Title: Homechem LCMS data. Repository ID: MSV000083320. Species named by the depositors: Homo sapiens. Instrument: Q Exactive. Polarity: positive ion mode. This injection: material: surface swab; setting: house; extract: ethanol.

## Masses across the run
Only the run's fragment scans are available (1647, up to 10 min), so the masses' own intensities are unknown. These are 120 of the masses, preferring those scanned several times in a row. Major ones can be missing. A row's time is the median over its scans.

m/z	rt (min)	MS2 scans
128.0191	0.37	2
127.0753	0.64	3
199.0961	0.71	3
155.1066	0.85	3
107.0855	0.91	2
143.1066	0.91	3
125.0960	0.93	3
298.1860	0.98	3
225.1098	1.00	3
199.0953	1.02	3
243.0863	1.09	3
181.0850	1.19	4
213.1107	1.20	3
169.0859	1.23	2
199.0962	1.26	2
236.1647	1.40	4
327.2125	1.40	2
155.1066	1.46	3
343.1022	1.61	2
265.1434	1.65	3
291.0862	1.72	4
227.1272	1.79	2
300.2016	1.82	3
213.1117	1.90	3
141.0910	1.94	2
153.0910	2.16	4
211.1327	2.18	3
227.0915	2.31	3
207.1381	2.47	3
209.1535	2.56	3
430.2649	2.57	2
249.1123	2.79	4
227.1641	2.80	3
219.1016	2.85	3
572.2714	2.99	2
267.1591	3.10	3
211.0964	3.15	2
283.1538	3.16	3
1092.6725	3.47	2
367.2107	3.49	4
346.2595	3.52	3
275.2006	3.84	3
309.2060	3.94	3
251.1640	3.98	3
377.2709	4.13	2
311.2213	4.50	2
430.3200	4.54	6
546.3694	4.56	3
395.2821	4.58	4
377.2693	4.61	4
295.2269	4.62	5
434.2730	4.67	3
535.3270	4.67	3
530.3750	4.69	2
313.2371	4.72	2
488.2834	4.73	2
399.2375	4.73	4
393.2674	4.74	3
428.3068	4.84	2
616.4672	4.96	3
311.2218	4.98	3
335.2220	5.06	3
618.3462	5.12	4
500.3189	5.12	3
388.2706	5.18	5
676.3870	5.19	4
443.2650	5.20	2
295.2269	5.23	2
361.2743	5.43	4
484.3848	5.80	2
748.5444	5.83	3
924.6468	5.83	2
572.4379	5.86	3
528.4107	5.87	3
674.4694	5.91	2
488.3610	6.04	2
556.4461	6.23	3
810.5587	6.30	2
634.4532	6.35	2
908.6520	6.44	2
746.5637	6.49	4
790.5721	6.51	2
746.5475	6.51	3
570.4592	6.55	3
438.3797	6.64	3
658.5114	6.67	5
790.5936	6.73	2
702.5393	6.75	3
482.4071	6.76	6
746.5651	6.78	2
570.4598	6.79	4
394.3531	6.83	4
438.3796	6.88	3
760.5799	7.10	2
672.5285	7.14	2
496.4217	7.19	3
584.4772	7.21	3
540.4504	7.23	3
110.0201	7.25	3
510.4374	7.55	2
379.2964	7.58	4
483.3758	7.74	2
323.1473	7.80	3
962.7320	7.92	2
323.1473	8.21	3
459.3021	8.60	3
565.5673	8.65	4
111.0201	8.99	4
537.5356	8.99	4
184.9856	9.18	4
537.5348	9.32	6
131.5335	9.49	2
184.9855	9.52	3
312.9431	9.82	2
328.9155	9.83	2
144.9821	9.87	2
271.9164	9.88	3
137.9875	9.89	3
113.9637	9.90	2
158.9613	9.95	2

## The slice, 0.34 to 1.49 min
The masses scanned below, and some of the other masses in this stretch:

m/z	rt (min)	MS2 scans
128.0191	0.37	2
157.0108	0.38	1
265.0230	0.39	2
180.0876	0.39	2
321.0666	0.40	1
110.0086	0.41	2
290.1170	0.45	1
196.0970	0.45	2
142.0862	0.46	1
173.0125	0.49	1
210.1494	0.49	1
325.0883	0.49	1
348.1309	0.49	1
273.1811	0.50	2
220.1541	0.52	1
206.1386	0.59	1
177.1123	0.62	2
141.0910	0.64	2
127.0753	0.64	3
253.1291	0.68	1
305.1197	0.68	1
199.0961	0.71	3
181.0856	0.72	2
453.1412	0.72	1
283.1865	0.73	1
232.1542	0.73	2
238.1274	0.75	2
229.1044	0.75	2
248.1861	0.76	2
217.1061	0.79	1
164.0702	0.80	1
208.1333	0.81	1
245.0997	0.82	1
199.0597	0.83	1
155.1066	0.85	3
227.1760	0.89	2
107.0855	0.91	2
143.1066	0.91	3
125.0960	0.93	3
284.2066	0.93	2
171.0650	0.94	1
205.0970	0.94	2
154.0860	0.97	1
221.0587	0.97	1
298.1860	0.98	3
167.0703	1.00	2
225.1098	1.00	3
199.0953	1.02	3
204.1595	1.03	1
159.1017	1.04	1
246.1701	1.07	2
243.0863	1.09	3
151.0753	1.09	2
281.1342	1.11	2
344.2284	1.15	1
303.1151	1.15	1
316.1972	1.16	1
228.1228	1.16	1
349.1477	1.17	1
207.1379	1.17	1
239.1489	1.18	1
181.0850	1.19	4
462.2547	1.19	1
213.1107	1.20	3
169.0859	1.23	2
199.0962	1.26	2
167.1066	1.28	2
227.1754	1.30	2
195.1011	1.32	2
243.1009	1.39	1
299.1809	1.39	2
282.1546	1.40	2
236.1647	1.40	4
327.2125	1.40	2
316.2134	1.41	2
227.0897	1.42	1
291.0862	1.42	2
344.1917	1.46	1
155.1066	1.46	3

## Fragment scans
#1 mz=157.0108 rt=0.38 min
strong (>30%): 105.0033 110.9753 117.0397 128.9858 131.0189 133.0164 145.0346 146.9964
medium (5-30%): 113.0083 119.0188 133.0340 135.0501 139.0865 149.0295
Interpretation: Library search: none. Formula: undetermined.

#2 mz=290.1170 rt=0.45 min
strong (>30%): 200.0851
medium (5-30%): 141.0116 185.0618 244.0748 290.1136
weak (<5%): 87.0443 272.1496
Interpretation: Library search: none. Candidate ion formulas, none certain: C11H20N3O4S+ 0.66. Top candidate: [M+H]+ of C11H19N3O4S. Under C11H20N3O4S+: assigned ions: 244.0748 C9H14N3O3S+, 200.0851 C8H14N3OS+, 141.0116 C5H5N2OS+. Precursor loses C2H6O to 244.0748.

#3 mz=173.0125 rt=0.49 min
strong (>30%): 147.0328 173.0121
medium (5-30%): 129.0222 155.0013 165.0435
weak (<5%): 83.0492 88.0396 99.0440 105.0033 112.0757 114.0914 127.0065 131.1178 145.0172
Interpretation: Likely calcium adduct ion: CaC5H9O4+.

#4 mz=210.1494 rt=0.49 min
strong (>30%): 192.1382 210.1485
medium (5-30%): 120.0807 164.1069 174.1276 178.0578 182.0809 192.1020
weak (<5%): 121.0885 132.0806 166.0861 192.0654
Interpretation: Assigned ions: 192.1382 C12H18NO+, 174.1276 C12H16N+, 164.1069 C10H14NO+, 120.0807 C8H10N+. C12H20NO2+; most likely C12H19NO2 as [M+H]+. No structure assigned.

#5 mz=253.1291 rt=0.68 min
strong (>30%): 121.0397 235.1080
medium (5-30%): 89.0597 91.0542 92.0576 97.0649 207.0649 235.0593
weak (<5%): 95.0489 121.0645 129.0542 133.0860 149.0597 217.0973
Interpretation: The ion is C10H21O7+. A better scan would help confirm this. Some main peaks are unassigned, so the spectrum may be mixed.

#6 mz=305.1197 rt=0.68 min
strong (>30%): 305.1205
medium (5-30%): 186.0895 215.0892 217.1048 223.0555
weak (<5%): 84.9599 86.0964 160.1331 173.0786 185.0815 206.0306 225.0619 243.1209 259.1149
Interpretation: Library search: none. Formula: undetermined. Precursor loses CH2O2 to 259.1149, C5H8O4 to 173.0786. Fragments with one fitting formula: 86.0964 C5H12N+.

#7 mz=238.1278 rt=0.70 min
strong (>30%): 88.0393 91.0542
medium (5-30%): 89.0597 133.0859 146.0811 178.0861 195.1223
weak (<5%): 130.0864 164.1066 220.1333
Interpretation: Fragments: 195.1223 C8H19O5+, 91.0542 C7H7+, 89.0597 C4H9O2+, 88.0393 C3H6NO2+. Likely 2-[2-[2-(2-hydroxyethoxy)ethoxy]ethoxy]ethyl carbamate, NC(=O)OCCOCCOCCOCCO (C9H19NO6, [M+H]+). Class: Carboxylic acids and derivatives.
Possible structures for C9H19NO6 [M+H]+ (probability):
  2-[2-[2-(2-hydroxyethoxy)ethoxy]ethoxy]ethyl carbamate, NC(=O)OCCOCCOCCOCCO: 0.72
  none of these: 0.28

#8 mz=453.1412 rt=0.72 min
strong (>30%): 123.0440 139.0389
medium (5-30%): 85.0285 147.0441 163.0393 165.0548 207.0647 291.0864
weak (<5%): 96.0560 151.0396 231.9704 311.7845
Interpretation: Peaks explained: 291.0864 C15H15O6+, 147.0441 C9H7O2+, 139.0389 C7H7O3+, 123.0440 C7H7O2+. C21H25O11+; most likely C21H24O11 as [M+H]+. No structure assigned. Class: Flavonoids.
Possible structures for C21H24O11 [M+H]+ (probability):
  Catechin 7-O-glucopyranoside, OCC1OC(Oc2cc(O)c3c(c2)OC(c2ccc(O)c(O)c2)C(O)C3)C(O)C(O)C1O: 0.50
  Catechin-5-O-glucoside, OCC1OC(Oc2cc(O)cc3c2CC(O)C(c2ccc(O)c(O)c2)O3)C(O)C(O)C1O: 0.17
  Catechin 4'-O-glucopyranoside, OCC1OC(Oc2ccc(C3Oc4cc(O)cc(O)c4CC3O)cc2O)C(O)C(O)C1O: 0.07
  Catechin 3'-glucoside, OCC1OC(Oc2cc(C3Oc4cc(O)cc(O)c4CC3O)ccc2O)C(O)C(O)C1O: 0.05
  none of these: 0.21

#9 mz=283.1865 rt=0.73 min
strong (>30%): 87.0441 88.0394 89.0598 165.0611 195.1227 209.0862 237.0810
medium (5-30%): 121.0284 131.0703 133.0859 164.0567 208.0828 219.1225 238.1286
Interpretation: Fragments: 88.0394 C3H6NO2+, 87.0441 C4H7O2+. C11H27N2O6+; most likely C11H23NO6 as [M+NH4]+. No structure assigned. Class: Carboxylic acids and derivatives.
Possible structures for C11H23NO6 [M+NH4]+ (probability):
  2-[2-[2-(2-ethoxyethoxy)ethoxy]ethoxy]ethyl carbamate, CCOCCOCCOCCOCCOC(N)=O: 0.04
  NCCC(=O)OCCOCCOCCOCCO: 0.04
  CCNC(=O)OCCOCCOCCOCCO (in silico): 0.03
  none of these: 0.89

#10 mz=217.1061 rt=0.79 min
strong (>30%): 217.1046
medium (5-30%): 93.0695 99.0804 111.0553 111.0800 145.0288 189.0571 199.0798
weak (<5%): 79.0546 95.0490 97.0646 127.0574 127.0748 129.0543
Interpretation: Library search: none. Formula: undetermined. Fragments with one fitting formula: 111.0553 C5H7N2O+, 99.0804 C6H11O+, 95.0490 C6H7O+, 93.0695 C7H9+, 79.0546 C6H7+.

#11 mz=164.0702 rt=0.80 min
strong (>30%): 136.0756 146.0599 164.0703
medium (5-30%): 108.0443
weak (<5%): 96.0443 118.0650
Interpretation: Assigned ions: 146.0599 C9H8NO+, 136.0756 C8H10NO+. C9H10NO2+; most likely C9H9NO2 as [M+H]+. No structure assigned.

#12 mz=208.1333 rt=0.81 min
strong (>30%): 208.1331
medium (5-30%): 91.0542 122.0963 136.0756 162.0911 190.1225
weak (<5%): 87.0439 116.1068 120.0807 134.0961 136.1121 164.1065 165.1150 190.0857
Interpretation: Assigned product ions: 190.1225 C12H16NO+, 162.0911 C10H12NO+, 136.0756 C8H10NO+, 91.0542 C7H7+. The ion is C12H18NO2+.

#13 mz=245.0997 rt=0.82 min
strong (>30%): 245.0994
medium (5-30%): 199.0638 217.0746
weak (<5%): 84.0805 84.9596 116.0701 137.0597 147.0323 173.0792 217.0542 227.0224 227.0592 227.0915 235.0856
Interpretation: Tentative composition C9H18NaO6+. This ion alone may not settle the call.

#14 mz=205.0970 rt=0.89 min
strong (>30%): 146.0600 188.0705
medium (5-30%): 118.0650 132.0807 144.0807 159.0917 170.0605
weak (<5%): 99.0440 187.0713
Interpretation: C11H12N2O2, seen as [M+H]+. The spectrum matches Tryptophan, NC(Cc1c[nH]c2ccccc12)C(=O)O (MSI level 2). The spectrum does not separate it from O=C(O)CNCc1c[nH]c2ccccc12. Belongs to Organoheterocyclic compounds / Indoles and derivatives.

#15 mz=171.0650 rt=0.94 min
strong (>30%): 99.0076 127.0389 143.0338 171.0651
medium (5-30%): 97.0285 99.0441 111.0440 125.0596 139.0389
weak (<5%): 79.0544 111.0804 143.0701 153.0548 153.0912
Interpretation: The ion is C8H11O4+.

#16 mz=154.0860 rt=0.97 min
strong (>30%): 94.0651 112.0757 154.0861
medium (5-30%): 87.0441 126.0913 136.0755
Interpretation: Fragment formulas: 136.0755 C8H10NO+, 112.0757 C6H10NO+, 94.0651 C6H8N+, 87.0441 C4H7O2+. The ion is C8H12NO2+.

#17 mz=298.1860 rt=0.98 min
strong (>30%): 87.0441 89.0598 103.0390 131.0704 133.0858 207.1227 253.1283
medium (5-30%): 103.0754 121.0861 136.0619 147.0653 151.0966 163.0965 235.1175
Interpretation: Assigned ions: 253.1283 C10H21O7+, 103.0390 C4H7O3+. C12H28NO7+; most likely C12H24O7 as [M+NH4]+. No structure assigned. Class: Carboxylic acids and derivatives.
Possible structures for C12H24O7 [M+NH4]+ (probability):
  CCOC(=O)COCCOCCOCCOCCO: 0.48
  none of these: 0.52

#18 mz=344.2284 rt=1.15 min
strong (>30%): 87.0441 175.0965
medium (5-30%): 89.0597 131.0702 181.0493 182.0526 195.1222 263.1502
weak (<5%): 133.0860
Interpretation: Fragment formulas: 175.0965 C8H15O4+, 131.0702 C6H11O3+, 87.0441 C4H7O2+. Tentatively heptaethylene glycol, OCCOCCOCCOCCOCCOCCOCCO (C14H30O8, [M+NH4]+).
Possible structures for C14H30O8 [M+NH4]+ (probability):
  heptaethylene glycol, OCCOCCOCCOCCOCCOCCOCCO: 0.66
  none of these: 0.34

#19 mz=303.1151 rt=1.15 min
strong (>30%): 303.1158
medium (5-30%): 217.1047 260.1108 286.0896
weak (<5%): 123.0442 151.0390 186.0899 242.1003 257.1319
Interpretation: C10H20N2NaO7+; most likely C10H20N2O7 as [M+Na]+. No structure assigned. Class: Carboxylic acids and derivatives. This ion alone may not settle the call.

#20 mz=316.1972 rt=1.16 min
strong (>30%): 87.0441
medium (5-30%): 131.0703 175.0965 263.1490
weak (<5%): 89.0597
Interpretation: Assigned ions: 263.1490 C12H23O6+, 87.0441 C4H7O2+. Tentative composition C12H30NO8+.

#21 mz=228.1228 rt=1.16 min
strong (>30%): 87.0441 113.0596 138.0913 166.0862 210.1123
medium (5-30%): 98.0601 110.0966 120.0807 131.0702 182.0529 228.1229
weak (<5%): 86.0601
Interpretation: Fragments: 166.0862 C9H12NO2+, 87.0441 C4H7O2+. The ion is C11H18NO4+.

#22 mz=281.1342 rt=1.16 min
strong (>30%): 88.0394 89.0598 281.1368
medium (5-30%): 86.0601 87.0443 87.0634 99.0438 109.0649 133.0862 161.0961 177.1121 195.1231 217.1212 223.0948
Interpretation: Comes out with scan 19, and the two masses fit one molecule, C10H20N2O7, as [M+Na]+ there and [M+H]+ here. Without that clue: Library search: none. Candidate ion formulas, none certain: C10H21N2O7+ 0.54. Under C10H21N2O7+: assigned product ions: 89.0598 C4H9O2+, 88.0394 C3H6NO2+.

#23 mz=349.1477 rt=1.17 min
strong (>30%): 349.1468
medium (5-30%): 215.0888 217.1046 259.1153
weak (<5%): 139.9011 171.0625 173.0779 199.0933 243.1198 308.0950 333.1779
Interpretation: C13H26NaO9+; most likely C13H26O9 as [M+Na]+. No structure assigned. A better scan would help confirm this.
Possible structures for C13H26O9 [M+Na]+ (probability):
  O=C(O)OCCOCCOCCOCCOCCOCCO: 0.13
  none of these: 0.87

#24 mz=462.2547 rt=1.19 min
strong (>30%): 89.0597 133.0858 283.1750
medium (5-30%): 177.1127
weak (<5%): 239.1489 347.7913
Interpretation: Assigned ions: 283.1750 C12H27O7+, 89.0597 C4H9O2+. C18H40NO12+; most likely C18H36O12 as [M+NH4]+. No structure assigned. Class: Organooxygen compounds.
Possible structures for C18H36O12 [M+NH4]+ (probability):
  OCCOCCOCCOCCOCCOCCOC1OC(CO)C(O)C(O)C1O (in silico): 0.20
  none of these: 0.80

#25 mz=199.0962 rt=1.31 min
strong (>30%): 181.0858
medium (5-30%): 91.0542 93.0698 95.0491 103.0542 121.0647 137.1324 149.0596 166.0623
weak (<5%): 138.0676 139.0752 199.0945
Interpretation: Fragments: 181.0858 C10H13O3+, 139.0752 C8H11O2+, 121.0647 C8H9O+, 95.0491 C6H7O+, 93.0698 C7H9+, 91.0542 C7H7+. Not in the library, but it fragments like (3,5-dimethoxyphenyl)methan-1-ol (COc1cc(CO)cc(OC)c1) offset by +30.0106 = +CH2O. Formula C10H14O4, [M+H]+. The link is tentative.

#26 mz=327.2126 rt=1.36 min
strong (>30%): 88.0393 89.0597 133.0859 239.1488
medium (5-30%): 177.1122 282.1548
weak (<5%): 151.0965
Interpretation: C13H31N2O7+; most likely C13H27NO7 as [M+NH4]+. No structure assigned.

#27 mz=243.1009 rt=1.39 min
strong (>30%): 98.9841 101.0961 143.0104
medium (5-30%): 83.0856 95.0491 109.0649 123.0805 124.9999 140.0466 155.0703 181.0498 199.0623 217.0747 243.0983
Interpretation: Assigned product ions: 155.0703 C8H11O3+, 143.0104 C2H8O5P+, 101.0961 C6H13O+, 98.9841 H4O4P+. C8H20O6P+; most likely C8H19O6P as [M+H]+. No structure assigned.

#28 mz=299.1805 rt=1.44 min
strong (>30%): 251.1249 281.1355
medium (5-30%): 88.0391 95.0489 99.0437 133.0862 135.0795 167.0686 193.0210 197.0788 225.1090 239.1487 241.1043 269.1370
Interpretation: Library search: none. Formula: undetermined. Fragments with one fitting formula: 133.0862 C6H13O3+, 99.0437 C5H7O2+, 95.0489 C6H7O+, 88.0391 C3H6NO2+.

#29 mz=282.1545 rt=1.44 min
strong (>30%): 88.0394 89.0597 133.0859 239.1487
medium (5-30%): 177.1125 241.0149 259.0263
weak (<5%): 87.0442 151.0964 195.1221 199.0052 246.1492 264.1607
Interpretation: Fragment formulas: 239.1487 C10H23O6+, 177.1125 C8H17O4+, 133.0859 C6H13O3+, 89.0597 C4H9O2+, 88.0394 C3H6NO2+, 87.0442 C4H7O2+. The ion is C11H24NO7+. Class: Carboxylic acids and derivatives.

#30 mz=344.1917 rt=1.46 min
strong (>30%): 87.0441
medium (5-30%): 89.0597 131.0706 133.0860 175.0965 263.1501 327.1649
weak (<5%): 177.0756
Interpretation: Fragment formulas: 175.0965 C8H15O4+, 87.0441 C4H7O2+. C13H30NO9+; most likely C13H26O9 as [M+NH4]+. No structure assigned.

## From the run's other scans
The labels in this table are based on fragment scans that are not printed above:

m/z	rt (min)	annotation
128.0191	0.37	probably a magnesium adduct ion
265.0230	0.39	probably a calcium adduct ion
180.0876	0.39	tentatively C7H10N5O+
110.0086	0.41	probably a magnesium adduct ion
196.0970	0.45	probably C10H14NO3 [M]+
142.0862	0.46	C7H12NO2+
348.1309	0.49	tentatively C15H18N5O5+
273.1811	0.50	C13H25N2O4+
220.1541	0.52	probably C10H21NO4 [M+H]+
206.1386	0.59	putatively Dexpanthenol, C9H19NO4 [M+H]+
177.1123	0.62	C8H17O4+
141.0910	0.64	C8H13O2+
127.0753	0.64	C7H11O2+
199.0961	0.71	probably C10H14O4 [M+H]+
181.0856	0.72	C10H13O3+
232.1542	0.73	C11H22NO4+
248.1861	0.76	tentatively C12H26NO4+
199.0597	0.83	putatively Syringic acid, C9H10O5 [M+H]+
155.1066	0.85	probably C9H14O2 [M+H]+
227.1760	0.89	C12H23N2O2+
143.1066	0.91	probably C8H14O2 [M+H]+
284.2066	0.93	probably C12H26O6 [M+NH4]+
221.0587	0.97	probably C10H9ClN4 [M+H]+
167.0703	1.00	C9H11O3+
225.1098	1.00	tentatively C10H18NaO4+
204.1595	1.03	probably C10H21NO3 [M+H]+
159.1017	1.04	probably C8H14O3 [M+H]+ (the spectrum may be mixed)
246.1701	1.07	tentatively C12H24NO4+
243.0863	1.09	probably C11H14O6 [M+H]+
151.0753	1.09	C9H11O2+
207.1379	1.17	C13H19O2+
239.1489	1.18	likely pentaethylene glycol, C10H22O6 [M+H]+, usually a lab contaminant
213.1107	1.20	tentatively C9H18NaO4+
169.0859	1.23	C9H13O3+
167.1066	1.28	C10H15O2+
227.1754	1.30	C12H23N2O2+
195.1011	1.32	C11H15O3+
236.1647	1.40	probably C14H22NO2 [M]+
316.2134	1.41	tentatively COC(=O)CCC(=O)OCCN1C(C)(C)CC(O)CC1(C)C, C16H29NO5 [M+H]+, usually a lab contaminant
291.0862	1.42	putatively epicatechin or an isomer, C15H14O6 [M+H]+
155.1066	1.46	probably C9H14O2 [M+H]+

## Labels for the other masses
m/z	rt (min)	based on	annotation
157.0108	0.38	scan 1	no label
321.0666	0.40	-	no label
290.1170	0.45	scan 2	no label
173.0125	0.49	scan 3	probably a calcium adduct ion
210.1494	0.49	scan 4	probably C12H19NO2 [M+H]+
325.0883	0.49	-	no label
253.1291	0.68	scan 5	probably C10H21O7+ (the spectrum may be mixed)
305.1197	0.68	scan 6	no label
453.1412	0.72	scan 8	probably C21H24O11 [M+H]+
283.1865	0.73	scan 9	probably C11H23NO6 [M+NH4]+
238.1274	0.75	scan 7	likely 2-[2-[2-(2-hydroxyethoxy)ethoxy]ethoxy]ethyl carbamate, C9H19NO6 [M+H]+, usually a lab contaminant
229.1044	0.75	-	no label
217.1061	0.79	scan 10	no label
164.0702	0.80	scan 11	probably C9H9NO2 [M+H]+
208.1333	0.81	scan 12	C12H18NO2+
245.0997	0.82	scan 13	tentatively C9H18NaO6+
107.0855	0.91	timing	probably [M+H-2H2O]+ of the molecule that gives 143.1066 (C8H14O2)
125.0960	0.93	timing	probably [M+H-H2O]+ of the molecule that gives 143.1066 (C8H14O2)
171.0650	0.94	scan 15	C8H11O4+
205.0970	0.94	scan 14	putatively Tryptophan or an isomer, C11H12N2O2 [M+H]+
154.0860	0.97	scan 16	C8H12NO2+
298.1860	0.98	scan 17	probably C12H24O7 [M+NH4]+
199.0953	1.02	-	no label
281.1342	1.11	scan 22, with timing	probably [M+H]+ of the molecule that gives 303.1151 (C10H20N2O7)
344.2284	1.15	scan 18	tentatively heptaethylene glycol, C14H30O8 [M+NH4]+, usually a lab contaminant
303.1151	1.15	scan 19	probably C10H20N2O7 [M+Na]+
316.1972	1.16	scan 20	tentatively C12H30NO8+
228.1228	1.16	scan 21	C11H18NO4+
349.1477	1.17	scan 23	probably C13H26O9 [M+Na]+
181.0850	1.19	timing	probably [M+H-H2O]+ of the molecule that gives 199.0962 (C10H14O4)
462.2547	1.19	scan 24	probably C18H36O12 [M+NH4]+
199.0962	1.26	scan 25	probably C10H14O4 [M+H]+
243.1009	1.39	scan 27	probably C8H19O6P [M+H]+
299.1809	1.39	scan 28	no label
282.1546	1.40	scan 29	C11H24NO7+
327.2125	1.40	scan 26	probably C13H27NO7 [M+NH4]+
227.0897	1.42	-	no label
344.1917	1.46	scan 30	probably C13H26O9 [M+NH4]+

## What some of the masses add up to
- At 0.91 min, 3 masses probably come from one molecule, C8H14O2: 143.1066 [M+H]+, 125.0960 [M+H-H2O]+ and 107.0855 [M+H-2H2O]+.
- At 1.15 min, 2 masses probably come from one molecule, C10H20N2O7: 303.1151 [M+Na]+ and 281.1342 [M+H]+.
- At 1.26 min, 2 masses probably come from one molecule, C10H14O4: 199.0962 [M+H]+ and 181.0850 [M+H-H2O]+.